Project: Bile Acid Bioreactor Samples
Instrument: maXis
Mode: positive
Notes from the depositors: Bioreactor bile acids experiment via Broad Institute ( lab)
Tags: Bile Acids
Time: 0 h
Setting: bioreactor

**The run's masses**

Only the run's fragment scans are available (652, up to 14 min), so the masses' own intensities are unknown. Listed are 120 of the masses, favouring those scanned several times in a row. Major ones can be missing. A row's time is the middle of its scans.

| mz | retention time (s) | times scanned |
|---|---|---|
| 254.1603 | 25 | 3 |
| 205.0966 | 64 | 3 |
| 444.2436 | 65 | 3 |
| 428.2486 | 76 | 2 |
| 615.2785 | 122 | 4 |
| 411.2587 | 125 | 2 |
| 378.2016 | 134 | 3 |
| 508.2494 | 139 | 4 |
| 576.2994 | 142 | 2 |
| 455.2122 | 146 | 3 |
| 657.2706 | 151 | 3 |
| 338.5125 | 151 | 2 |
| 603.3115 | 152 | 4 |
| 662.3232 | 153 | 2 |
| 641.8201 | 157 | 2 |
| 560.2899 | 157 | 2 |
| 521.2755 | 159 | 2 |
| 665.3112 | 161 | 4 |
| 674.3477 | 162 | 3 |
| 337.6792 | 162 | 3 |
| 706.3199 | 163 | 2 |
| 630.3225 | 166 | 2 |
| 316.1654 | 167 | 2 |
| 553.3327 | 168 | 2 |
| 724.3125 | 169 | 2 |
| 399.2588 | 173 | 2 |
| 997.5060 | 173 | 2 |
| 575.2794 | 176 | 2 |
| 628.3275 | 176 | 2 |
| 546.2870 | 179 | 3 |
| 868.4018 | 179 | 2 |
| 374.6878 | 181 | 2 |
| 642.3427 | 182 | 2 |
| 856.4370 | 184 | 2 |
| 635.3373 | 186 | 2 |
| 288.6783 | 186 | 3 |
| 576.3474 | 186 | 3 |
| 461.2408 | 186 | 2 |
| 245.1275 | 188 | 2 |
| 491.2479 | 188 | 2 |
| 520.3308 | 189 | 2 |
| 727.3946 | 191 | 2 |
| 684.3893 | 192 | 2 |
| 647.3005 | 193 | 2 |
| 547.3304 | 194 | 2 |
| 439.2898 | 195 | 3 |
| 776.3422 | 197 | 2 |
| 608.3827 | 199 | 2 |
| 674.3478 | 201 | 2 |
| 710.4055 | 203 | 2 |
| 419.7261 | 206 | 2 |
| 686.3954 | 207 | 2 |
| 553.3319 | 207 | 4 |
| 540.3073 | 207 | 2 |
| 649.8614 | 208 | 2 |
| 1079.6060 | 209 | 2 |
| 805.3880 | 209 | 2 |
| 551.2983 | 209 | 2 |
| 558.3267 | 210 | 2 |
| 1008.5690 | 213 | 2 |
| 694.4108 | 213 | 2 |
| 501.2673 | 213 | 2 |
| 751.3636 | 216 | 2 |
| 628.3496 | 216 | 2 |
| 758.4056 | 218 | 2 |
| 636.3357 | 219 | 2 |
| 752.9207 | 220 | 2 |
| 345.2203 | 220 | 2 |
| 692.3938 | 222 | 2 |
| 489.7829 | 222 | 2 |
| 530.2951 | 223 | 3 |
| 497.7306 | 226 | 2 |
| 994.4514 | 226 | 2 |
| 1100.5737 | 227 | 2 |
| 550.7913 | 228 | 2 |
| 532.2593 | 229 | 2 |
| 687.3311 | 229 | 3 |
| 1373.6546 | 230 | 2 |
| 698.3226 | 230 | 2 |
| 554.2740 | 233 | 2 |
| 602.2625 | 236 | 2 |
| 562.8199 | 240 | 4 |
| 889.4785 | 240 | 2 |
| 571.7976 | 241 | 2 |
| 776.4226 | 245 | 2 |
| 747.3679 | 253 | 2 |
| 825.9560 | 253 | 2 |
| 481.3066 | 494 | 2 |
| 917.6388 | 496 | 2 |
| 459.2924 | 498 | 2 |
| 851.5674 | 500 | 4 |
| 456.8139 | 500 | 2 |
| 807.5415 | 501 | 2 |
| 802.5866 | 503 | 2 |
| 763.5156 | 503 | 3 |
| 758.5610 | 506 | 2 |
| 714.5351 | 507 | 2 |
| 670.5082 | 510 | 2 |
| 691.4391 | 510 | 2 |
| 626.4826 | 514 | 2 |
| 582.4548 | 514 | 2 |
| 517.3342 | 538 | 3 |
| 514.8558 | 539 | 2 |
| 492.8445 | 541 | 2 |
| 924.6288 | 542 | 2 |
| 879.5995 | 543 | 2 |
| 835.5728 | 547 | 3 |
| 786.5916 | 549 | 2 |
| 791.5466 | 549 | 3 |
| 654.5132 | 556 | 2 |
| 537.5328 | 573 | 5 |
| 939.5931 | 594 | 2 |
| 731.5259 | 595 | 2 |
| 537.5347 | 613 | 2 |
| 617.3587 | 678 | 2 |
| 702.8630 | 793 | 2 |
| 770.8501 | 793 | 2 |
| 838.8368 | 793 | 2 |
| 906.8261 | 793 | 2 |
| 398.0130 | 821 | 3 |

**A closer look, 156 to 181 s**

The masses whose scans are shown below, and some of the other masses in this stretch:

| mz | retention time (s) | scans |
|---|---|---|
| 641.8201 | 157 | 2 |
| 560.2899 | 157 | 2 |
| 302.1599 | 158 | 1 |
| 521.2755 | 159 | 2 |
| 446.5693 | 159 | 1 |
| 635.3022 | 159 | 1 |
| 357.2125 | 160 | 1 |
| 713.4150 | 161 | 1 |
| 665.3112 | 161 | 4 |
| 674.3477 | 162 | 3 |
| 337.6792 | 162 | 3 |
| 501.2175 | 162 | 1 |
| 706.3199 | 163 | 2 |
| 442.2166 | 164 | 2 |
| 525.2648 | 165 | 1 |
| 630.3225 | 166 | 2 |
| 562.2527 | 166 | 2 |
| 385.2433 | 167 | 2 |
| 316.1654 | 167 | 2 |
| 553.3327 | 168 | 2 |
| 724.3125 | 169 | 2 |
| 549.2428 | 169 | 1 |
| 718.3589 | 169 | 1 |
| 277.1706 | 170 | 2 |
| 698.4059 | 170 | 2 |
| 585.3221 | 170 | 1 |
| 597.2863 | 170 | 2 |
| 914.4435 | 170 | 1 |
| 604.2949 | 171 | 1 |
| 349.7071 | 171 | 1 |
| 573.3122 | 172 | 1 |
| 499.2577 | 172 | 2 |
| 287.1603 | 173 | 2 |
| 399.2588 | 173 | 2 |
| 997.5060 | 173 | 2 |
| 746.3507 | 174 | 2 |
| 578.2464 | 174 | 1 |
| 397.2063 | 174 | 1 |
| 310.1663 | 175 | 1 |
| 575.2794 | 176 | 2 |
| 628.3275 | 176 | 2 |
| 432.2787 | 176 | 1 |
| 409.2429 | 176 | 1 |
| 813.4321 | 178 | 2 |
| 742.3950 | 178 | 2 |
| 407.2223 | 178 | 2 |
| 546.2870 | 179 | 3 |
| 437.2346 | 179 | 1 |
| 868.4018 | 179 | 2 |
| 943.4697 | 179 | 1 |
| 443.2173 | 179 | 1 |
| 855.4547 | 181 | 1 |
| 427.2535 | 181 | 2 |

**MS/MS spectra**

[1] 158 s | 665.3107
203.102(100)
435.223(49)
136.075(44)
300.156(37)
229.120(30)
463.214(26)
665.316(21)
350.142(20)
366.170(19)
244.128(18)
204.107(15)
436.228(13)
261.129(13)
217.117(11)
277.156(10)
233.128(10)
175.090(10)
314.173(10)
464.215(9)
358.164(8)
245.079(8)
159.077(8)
C30H45N6O11+; most likely C30H44N6O11 as [M+H]+. No structure assigned. Estimated probability 0.75.
Peaks: m/z 136.075 C8H10NO+; m/z 159.077 C6H11N2O3+; m/z 233.128 C13H17N2O2+; m/z 244.128 C10H18N3O4+; m/z 366.170 C22H24NO4+; m/z 665.316 C30H45N6O11+ precursor

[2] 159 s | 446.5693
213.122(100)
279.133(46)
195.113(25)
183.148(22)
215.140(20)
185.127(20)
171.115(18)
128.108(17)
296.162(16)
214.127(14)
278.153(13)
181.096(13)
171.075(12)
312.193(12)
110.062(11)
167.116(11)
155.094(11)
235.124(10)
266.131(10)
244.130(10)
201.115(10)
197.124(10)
No formula scored well. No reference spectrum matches.

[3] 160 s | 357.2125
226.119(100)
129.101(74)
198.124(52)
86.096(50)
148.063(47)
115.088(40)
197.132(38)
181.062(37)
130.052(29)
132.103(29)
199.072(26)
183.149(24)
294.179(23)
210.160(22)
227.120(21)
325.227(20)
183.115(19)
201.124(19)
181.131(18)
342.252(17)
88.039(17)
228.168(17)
Tentative composition C16H29N4O5+. Estimated probability 0.81.
Peaks: m/z 86.096 C5H12N+; m/z 88.039 C3H6NO2+; m/z 115.088 C5H11N2O+; m/z 129.101 C6H13N2O+; m/z 132.103 C6H14NO2+; m/z 181.062 C8H9N2O3+; m/z 183.149 C10H19N2O+; m/z 198.124 C9H16N3O2+; m/z 199.072 C8H11N2O4+; m/z 201.124 C9H17N2O3+; m/z 210.160 C11H20N3O+; m/z 226.119 C10H16N3O3+; m/z 294.179 C15H24N3O3+ (loss of CH5NO2)

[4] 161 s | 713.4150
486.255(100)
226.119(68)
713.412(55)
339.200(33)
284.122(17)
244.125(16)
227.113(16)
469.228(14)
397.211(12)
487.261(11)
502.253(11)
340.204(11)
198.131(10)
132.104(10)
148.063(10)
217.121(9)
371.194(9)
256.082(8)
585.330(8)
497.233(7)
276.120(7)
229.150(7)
Tentative composition C32H57N8O10+. Estimated probability 0.90. Class: Carboxylic acids and derivatives. This scan alone may not settle the call.
Peaks: m/z 226.119 C10H16N3O3+; m/z 244.125 C5H18N5O6+; m/z 502.253 C21H36N5O9+; m/z 713.412 C32H57N8O10+ precursor

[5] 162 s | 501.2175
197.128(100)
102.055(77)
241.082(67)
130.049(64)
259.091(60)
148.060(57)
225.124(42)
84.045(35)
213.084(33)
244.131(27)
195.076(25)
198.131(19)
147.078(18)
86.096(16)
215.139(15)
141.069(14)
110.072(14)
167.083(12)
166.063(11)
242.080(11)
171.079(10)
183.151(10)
C21H33N4O10+; most likely C21H32N4O10 as [M+H]+. No structure assigned. Estimated probability 0.85. Class: Polypeptides.
Peaks: m/z 84.045 C4H6NO+; m/z 86.096 C5H12N+; m/z 102.055 C4H8NO2+; m/z 110.072 C5H8N3+; m/z 130.049 C5H8NO3+; m/z 141.069 C11H9+; m/z 147.078 C5H11N2O3+; m/z 148.060 C5H10NO4+; m/z 167.083 C8H11N2O2+; m/z 195.076 C9H11N2O3+; m/z 197.128 C10H17N2O2+; m/z 215.139 C10H19N2O3+; m/z 225.124 C11H17N2O3+; m/z 241.082 C10H13N2O5+; m/z 242.080 C14H12NO3+
Possible structures for C21H32N4O10 [M+H]+ (probability): CC(C)CC(NC(=O)C1CCC(=O)N1)C(=O)NC(CCC(=O)O)C(=O)NC(CCC(=O)O)C(=O)O (in silico) 0.08; CCC(C)C(NC(=O)C1CCC(=O)N1)C(=O)NC(CCC(=O)O)C(=O)NC(CCC(=O)O)C(=O)O (in silico) 0.07; other 0.85

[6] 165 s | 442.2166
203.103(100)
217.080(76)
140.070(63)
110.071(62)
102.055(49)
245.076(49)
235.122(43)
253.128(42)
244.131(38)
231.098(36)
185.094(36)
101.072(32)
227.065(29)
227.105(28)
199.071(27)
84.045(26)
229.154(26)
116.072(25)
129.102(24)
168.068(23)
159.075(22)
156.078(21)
Fragments with one fitting formula: 116.072 C5H10NO2+, 102.055 C4H8NO2+, 101.072 C4H9N2O+. Ranked ion formulas (unconfirmed): C24H32N3O3S+, score 0.20. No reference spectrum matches.

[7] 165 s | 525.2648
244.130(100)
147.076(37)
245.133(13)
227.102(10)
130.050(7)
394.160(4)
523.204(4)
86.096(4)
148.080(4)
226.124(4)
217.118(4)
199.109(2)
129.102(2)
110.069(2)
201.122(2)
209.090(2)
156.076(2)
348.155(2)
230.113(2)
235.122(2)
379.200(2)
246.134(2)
C23H37N6O8+; most likely C23H36N6O8 as [M+H]+. No structure assigned. Estimated probability 0.88. Class: Polypeptides.
Peaks: m/z 130.050 C5H8NO3+; m/z 147.076 C5H11N2O3+; m/z 244.130 C10H18N3O4+; m/z 394.160 C18H24N3O7+
Possible structures for C23H36N6O8 [M+H]+ (probability): CC(C)CC(NC(=O)CNC(=O)C1CCC(=O)N1)C(=O)N1CCCC1C(=O)NC(CCC(N)=O)C(=O)O (in silico) 0.06; CCC(C)C(NC(=O)CNC(=O)C1CCC(=O)N1)C(=O)N1CCCC1C(=O)NC(CCC(N)=O)C(=O)O (in silico) 0.04; other 0.90

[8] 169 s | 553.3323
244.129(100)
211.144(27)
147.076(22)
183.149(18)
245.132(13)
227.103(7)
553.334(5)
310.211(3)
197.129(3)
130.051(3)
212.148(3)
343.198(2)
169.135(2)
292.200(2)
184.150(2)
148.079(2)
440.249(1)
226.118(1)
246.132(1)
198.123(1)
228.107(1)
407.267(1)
[M+H]+ of C26H44N6O7; a weak lead is CC(C)CC(N)C(=O)N1CCCC1C(=O)NC(C(=O)N1CCCC1C(=O)NC(CCC(N)=O)C(=O)O)C(C)C or something close to it. Estimated probability 0.54.
Peaks: m/z 147.076 C5H11N2O3+; m/z 183.149 C10H19N2O+; m/z 211.144 C11H19N2O2+; m/z 244.129 C10H18N3O4+; m/z 553.334 C26H45N6O7+ precursor

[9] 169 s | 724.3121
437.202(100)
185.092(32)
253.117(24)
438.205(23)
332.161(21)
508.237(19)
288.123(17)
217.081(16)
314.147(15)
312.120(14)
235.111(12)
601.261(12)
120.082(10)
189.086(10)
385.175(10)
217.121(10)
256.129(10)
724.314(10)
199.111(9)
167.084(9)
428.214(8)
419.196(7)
C31H46N7O13+; most likely C31H45N7O13 as [M+H]+. No structure assigned. Estimated probability 0.88. Class: Polypeptides.
Peaks: m/z 120.082 C8H10N+; m/z 167.084 C13H11+; m/z 185.092 C8H13N2O3+; m/z 199.111 C14H15O+; m/z 235.111 C17H15O+; m/z 724.314 C31H46N7O13+ precursor
Possible structures for C31H45N7O13 [M+H]+ (probability): CC(NC(=O)C(CCC(=O)O)NC(=O)C(N)CO)C(=O)N1CCCC1C(=O)NC(CO)C(=O)NC(Cc1ccccc1)C(=O)NC(CO)C(=O)O (in silico) 0.16; CC(NC(=O)C(CO)NC(=O)C(N)CCC(=O)O)C(=O)N1CCCC1C(=O)NC(CO)C(=O)NC(Cc1ccccc1)C(=O)NC(CO)C(=O)O (in silico) 0.04; other 0.80

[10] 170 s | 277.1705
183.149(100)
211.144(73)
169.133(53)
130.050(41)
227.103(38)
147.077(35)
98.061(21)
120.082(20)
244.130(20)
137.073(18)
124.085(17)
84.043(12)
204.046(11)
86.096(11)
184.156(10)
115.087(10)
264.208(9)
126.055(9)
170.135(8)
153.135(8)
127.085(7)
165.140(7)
Fragments with one fitting formula: 165.140 C10H17N2+, 115.087 C5H11N2O+, 86.096 C5H12N+. No formula scored well. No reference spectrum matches.

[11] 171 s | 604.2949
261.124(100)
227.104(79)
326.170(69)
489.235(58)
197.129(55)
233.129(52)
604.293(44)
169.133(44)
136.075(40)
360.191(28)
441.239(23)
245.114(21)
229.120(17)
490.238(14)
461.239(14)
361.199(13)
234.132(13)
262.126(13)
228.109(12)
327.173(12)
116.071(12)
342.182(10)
[M+H]+ of C29H41N5O9; probably beta-casochemotide-1, CC(C)C(NC(=O)C1CCCN1C(=O)C(N)Cc1ccc(O)cc1)C(=O)NC(CCC(=O)O)C(=O)N1CCCC1C(=O)O or a near isomer. Estimated probability 0.73. Class: Polypeptides.
Peaks: m/z 116.071 C5H10NO2+; m/z 136.075 C8H10NO+; m/z 169.133 C9H17N2O+; m/z 197.129 C10H17N2O2+; m/z 227.104 C10H15N2O4+; m/z 233.129 C13H17N2O2+; m/z 245.114 C10H17N2O5+; m/z 261.124 C14H17N2O3+; m/z 342.182 C19H24N3O3+; m/z 489.235 C24H33N4O7+; m/z 604.293 C29H42N5O9+ precursor

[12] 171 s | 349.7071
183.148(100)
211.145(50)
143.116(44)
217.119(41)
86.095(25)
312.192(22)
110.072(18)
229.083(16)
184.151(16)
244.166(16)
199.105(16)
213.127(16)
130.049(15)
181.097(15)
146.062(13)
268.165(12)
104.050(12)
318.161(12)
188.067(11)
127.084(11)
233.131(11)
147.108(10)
Fragments with one fitting formula: 86.095 C5H12N+. Commonly read as 86.095 (leucine or isoleucine immonium), though other structures fit. No formula scored well. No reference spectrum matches.

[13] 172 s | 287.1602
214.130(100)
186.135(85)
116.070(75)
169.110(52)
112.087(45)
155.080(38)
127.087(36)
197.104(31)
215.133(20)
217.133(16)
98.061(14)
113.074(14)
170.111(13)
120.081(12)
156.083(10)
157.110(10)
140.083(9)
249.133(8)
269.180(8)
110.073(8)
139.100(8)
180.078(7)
Fragments with one fitting formula: 116.070 C5H10NO2+. Ranked ion formulas (unconfirmed): C13H23N2O5+, score 0.16. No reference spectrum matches.

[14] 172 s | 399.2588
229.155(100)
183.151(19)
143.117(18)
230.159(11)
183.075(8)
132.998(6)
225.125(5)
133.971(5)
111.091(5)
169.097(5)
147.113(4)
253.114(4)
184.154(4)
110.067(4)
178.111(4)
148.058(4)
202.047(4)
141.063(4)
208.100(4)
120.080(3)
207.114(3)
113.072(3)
C19H35N4O5+; most likely C19H34N4O5 as [M+H]+. No structure assigned. Estimated probability 0.80.
Peaks: m/z 111.091 C6H11N2+; m/z 143.117 C7H15N2O+; m/z 147.113 C6H15N2O2+; m/z 169.097 C8H13N2O2+; m/z 183.075 C8H11N2O3+; m/z 225.125 C11H17N2O3+; m/z 229.155 C11H21N2O3+
Possible structures for C19H34N4O5 [M+H]+ (probability): CCC(C)C(NC(=O)C1CCCN1C(=O)C(NC(=O)C(C)N)C(C)C)C(=O)O 0.21; CCC(C)C(NC(=O)C1CCCN1C(=O)C(NC(=O)CN)C(C)CC)C(=O)O (in silico) 0.03; other 0.76

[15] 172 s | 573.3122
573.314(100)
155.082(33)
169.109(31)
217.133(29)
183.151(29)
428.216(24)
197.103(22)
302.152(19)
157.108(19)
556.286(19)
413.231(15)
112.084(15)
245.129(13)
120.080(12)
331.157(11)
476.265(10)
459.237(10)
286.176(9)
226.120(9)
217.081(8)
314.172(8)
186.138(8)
C27H41N8O6+; most likely C27H40N8O6 as [M+H]+. No structure assigned. Estimated probability 0.92. Class: Polypeptides. This scan alone may not settle the call.
Peaks: m/z 120.080 C8H10N+; m/z 155.082 C7H11N2O2+; m/z 157.108 C6H13N4O+; m/z 169.109 C7H13N4O+; m/z 183.151 C10H19N2O+; m/z 217.133 C13H17N2O+; m/z 459.237 C22H31N6O5+; m/z 476.265 C22H34N7O5+ (loss of C5H7NO); m/z 556.286 C27H38N7O6+ (loss of NH3); m/z 573.314 C27H41N8O6+ precursor

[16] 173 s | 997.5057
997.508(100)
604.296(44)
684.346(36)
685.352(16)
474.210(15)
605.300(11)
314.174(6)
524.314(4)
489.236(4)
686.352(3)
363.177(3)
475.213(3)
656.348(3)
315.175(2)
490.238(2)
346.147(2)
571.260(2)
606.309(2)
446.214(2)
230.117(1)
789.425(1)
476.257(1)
Tentative composition C46H69N12O13+. Estimated probability 0.58.

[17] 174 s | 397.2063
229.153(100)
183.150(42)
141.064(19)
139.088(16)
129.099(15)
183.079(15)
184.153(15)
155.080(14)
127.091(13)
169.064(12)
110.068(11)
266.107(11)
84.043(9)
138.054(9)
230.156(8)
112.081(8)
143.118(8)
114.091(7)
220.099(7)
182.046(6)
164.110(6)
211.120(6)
C18H29N4O6+; most likely C18H28N4O6 as [M+H]+. No structure assigned. This scan alone may not settle the call. Estimated probability 0.77.
Peaks: m/z 114.091 C6H12NO+; m/z 138.054 C7H8NO2+; m/z 139.088 C7H11N2O+; m/z 141.064 C6H9N2O2+; m/z 143.118 C7H15N2O+; m/z 155.080 C7H11N2O2+; m/z 169.064 C12H9O+; m/z 182.046 C8H8NO4+; m/z 183.150 C10H19N2O+; m/z 211.120 C9H15N4O2+; m/z 229.153 C11H21N2O3+

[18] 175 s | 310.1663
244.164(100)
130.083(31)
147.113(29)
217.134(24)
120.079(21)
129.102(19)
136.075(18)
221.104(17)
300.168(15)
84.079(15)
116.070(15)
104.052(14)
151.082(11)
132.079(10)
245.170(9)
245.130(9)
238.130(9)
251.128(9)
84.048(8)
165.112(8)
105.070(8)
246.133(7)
Fragments with one fitting formula: 116.070 C5H10NO2+, 84.079 C5H10N+. No formula scored well. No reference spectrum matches.

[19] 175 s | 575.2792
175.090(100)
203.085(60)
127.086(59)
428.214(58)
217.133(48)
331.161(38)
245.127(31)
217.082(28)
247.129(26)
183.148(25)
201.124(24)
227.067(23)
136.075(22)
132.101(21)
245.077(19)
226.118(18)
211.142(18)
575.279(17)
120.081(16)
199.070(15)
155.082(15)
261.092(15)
C27H39N6O8+; most likely C27H38N6O8 as [M+H]+. No structure assigned. Estimated probability 0.88.
Peaks: m/z 120.081 C8H10N+; m/z 127.086 C6H11N2O+; m/z 132.101 C6H14NO2+; m/z 136.075 C8H10NO+; m/z 155.082 C7H11N2O2+; m/z 201.124 C9H17N2O3+; m/z 203.085 C16H11+; m/z 217.133 C13H17N2O+; m/z 226.118 C10H16N3O3+; m/z 575.279 C27H39N6O8+ precursor
Possible structures for C27H38N6O8 [M+H]+ (probability): CC(NC(=O)CNC(=O)C1CCCN1C(=O)C1CCCN1C(=O)C(N)Cc1ccccc1)C(=O)NC(CO)C(=O)O (in silico) 0.14; NC(=O)CCC(NC(=O)C1CCCN1C(=O)C1CCCN1C(=O)C(N)Cc1ccccc1)C(=O)NC(CO)C(=O)O 0.07; other 0.79

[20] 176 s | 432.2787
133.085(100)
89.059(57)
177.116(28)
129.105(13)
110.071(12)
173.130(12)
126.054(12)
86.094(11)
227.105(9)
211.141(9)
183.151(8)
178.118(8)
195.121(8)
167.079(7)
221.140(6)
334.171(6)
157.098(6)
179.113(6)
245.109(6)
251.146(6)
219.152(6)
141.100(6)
Tentative composition C18H42NO10+. This scan alone may not settle the call. Estimated probability 0.80.
Peaks: m/z 89.059 C4H9O2+; m/z 126.054 C6H8NO2+; m/z 133.085 C6H13O3+; m/z 195.121 C8H19O5+; m/z 227.105 C15H15O2+

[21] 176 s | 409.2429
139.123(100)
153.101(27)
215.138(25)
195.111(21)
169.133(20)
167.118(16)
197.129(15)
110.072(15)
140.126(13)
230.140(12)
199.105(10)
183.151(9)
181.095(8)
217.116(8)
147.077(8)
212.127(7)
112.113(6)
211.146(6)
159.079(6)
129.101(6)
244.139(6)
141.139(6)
Fragments with one fitting formula: 141.139 C8H17N2+, 112.113 C7H14N+. No formula scored well. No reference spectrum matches.

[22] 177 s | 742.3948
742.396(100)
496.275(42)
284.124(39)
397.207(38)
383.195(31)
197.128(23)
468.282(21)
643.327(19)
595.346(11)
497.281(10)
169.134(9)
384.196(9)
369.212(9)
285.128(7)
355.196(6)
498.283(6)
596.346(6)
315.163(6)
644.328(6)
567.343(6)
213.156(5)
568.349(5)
[M+H]+ of C33H55N7O12; a weak lead is CCC(C)C(NC(=O)C(CCC(=O)O)NC(=O)CNC(=O)C1CCCN1C(=O)C(N)C(C)C)C(=O)NC(C(=O)NC(CCC(=O)O)C(=O)O)C(C)C or something close to it. Estimated probability 0.61.
Peaks: m/z 169.134 C9H17N2O+; m/z 197.128 C10H17N2O2+; m/z 643.327 C28H47N6O11+ (loss of C5H9NO); m/z 742.396 C33H56N7O12+ precursor

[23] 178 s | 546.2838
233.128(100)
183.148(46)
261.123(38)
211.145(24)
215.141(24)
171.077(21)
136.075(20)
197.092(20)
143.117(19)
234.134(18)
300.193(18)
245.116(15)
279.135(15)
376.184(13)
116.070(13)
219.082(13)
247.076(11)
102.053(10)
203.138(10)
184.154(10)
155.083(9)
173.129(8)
Fragments with one fitting formula: 116.070 C5H10NO2+, 102.053 C4H8NO2+. No formula scored well. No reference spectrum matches.

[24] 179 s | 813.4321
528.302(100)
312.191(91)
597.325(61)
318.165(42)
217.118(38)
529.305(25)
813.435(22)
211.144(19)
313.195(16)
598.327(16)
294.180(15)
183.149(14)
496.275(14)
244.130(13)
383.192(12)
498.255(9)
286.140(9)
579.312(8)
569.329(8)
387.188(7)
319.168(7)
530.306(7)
C36H61N8O13+; most likely C36H60N8O13 as [M+H]+. No structure assigned. Estimated probability 0.81.
Peaks: m/z 183.149 C10H19N2O+; m/z 211.144 C11H19N2O2+; m/z 813.435 C36H61N8O13+ precursor

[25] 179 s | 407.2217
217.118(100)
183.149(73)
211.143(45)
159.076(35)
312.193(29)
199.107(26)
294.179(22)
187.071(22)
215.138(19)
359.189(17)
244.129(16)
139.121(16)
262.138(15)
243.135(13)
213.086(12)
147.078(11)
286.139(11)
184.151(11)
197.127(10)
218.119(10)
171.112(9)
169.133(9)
Ranked ion formulas (unconfirmed): C18H35N2O6S+, score 0.11. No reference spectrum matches.

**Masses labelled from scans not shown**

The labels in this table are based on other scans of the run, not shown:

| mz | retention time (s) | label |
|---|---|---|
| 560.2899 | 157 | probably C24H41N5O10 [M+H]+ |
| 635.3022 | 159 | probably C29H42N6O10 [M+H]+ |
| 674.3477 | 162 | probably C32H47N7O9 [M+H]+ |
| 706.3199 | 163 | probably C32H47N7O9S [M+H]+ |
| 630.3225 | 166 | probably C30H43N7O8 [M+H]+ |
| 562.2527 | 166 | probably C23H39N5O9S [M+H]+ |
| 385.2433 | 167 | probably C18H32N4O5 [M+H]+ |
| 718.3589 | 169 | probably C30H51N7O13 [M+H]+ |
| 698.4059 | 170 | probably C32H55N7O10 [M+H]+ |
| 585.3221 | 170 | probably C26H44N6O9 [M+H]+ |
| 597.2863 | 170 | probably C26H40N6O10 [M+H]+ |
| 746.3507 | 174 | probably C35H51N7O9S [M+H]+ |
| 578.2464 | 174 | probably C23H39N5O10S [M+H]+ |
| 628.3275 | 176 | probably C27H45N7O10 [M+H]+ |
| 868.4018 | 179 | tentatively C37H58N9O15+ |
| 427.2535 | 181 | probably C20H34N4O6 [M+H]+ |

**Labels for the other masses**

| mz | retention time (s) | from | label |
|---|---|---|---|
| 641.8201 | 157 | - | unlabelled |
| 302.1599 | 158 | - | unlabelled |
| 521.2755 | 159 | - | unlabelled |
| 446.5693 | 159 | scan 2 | unlabelled |
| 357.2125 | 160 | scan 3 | tentatively C16H29N4O5+ |
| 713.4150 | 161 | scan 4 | tentatively C32H57N8O10+ |
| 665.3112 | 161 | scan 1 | probably C30H44N6O11 [M+H]+ |
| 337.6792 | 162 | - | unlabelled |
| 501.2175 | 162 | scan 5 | probably C21H32N4O10 [M+H]+ |
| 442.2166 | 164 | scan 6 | unlabelled |
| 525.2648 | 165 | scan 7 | probably C23H36N6O8 [M+H]+ |
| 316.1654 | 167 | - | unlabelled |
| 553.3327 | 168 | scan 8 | tentatively CC(C)CC(N)C(=O)N1CCCC1C(=O)NC(C(=O)N1CCCC1C(=O)NC(CCC(N)=O)C(=O)O)C(C)C or an isomer, C26H44N6O7 [M+H]+ |
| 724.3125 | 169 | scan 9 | probably C31H45N7O13 [M+H]+ |
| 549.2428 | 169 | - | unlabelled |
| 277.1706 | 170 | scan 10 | unlabelled |
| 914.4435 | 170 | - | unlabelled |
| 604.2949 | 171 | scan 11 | likely beta-casochemotide-1 or an isomer, C29H41N5O9 [M+H]+ |
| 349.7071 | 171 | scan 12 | unlabelled |
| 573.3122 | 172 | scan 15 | probably C27H40N8O6 [M+H]+ |
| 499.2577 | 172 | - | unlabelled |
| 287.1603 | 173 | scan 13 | unlabelled |
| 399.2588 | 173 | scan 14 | probably C19H34N4O5 [M+H]+ |
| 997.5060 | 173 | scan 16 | tentatively C46H69N12O13+ |
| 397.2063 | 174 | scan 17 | probably C18H28N4O6 [M+H]+ |
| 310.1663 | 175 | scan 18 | unlabelled |
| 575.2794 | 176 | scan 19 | probably C27H38N6O8 [M+H]+ |
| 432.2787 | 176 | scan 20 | tentatively C18H42NO10+ |
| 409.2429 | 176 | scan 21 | unlabelled |
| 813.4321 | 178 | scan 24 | probably C36H60N8O13 [M+H]+ |
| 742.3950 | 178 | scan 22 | tentatively CCC(C)C(NC(=O)C(CCC(=O)O)NC(=O)CNC(=O)C1CCCN1C(=O)C(N)C(C)C)C(=O)NC(C(=O)NC(CCC(=O)O)C(=O)O)C(C)C or an isomer, C33H55N7O12 [M+H]+ |
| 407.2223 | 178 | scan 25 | unlabelled |
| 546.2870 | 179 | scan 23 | unlabelled |
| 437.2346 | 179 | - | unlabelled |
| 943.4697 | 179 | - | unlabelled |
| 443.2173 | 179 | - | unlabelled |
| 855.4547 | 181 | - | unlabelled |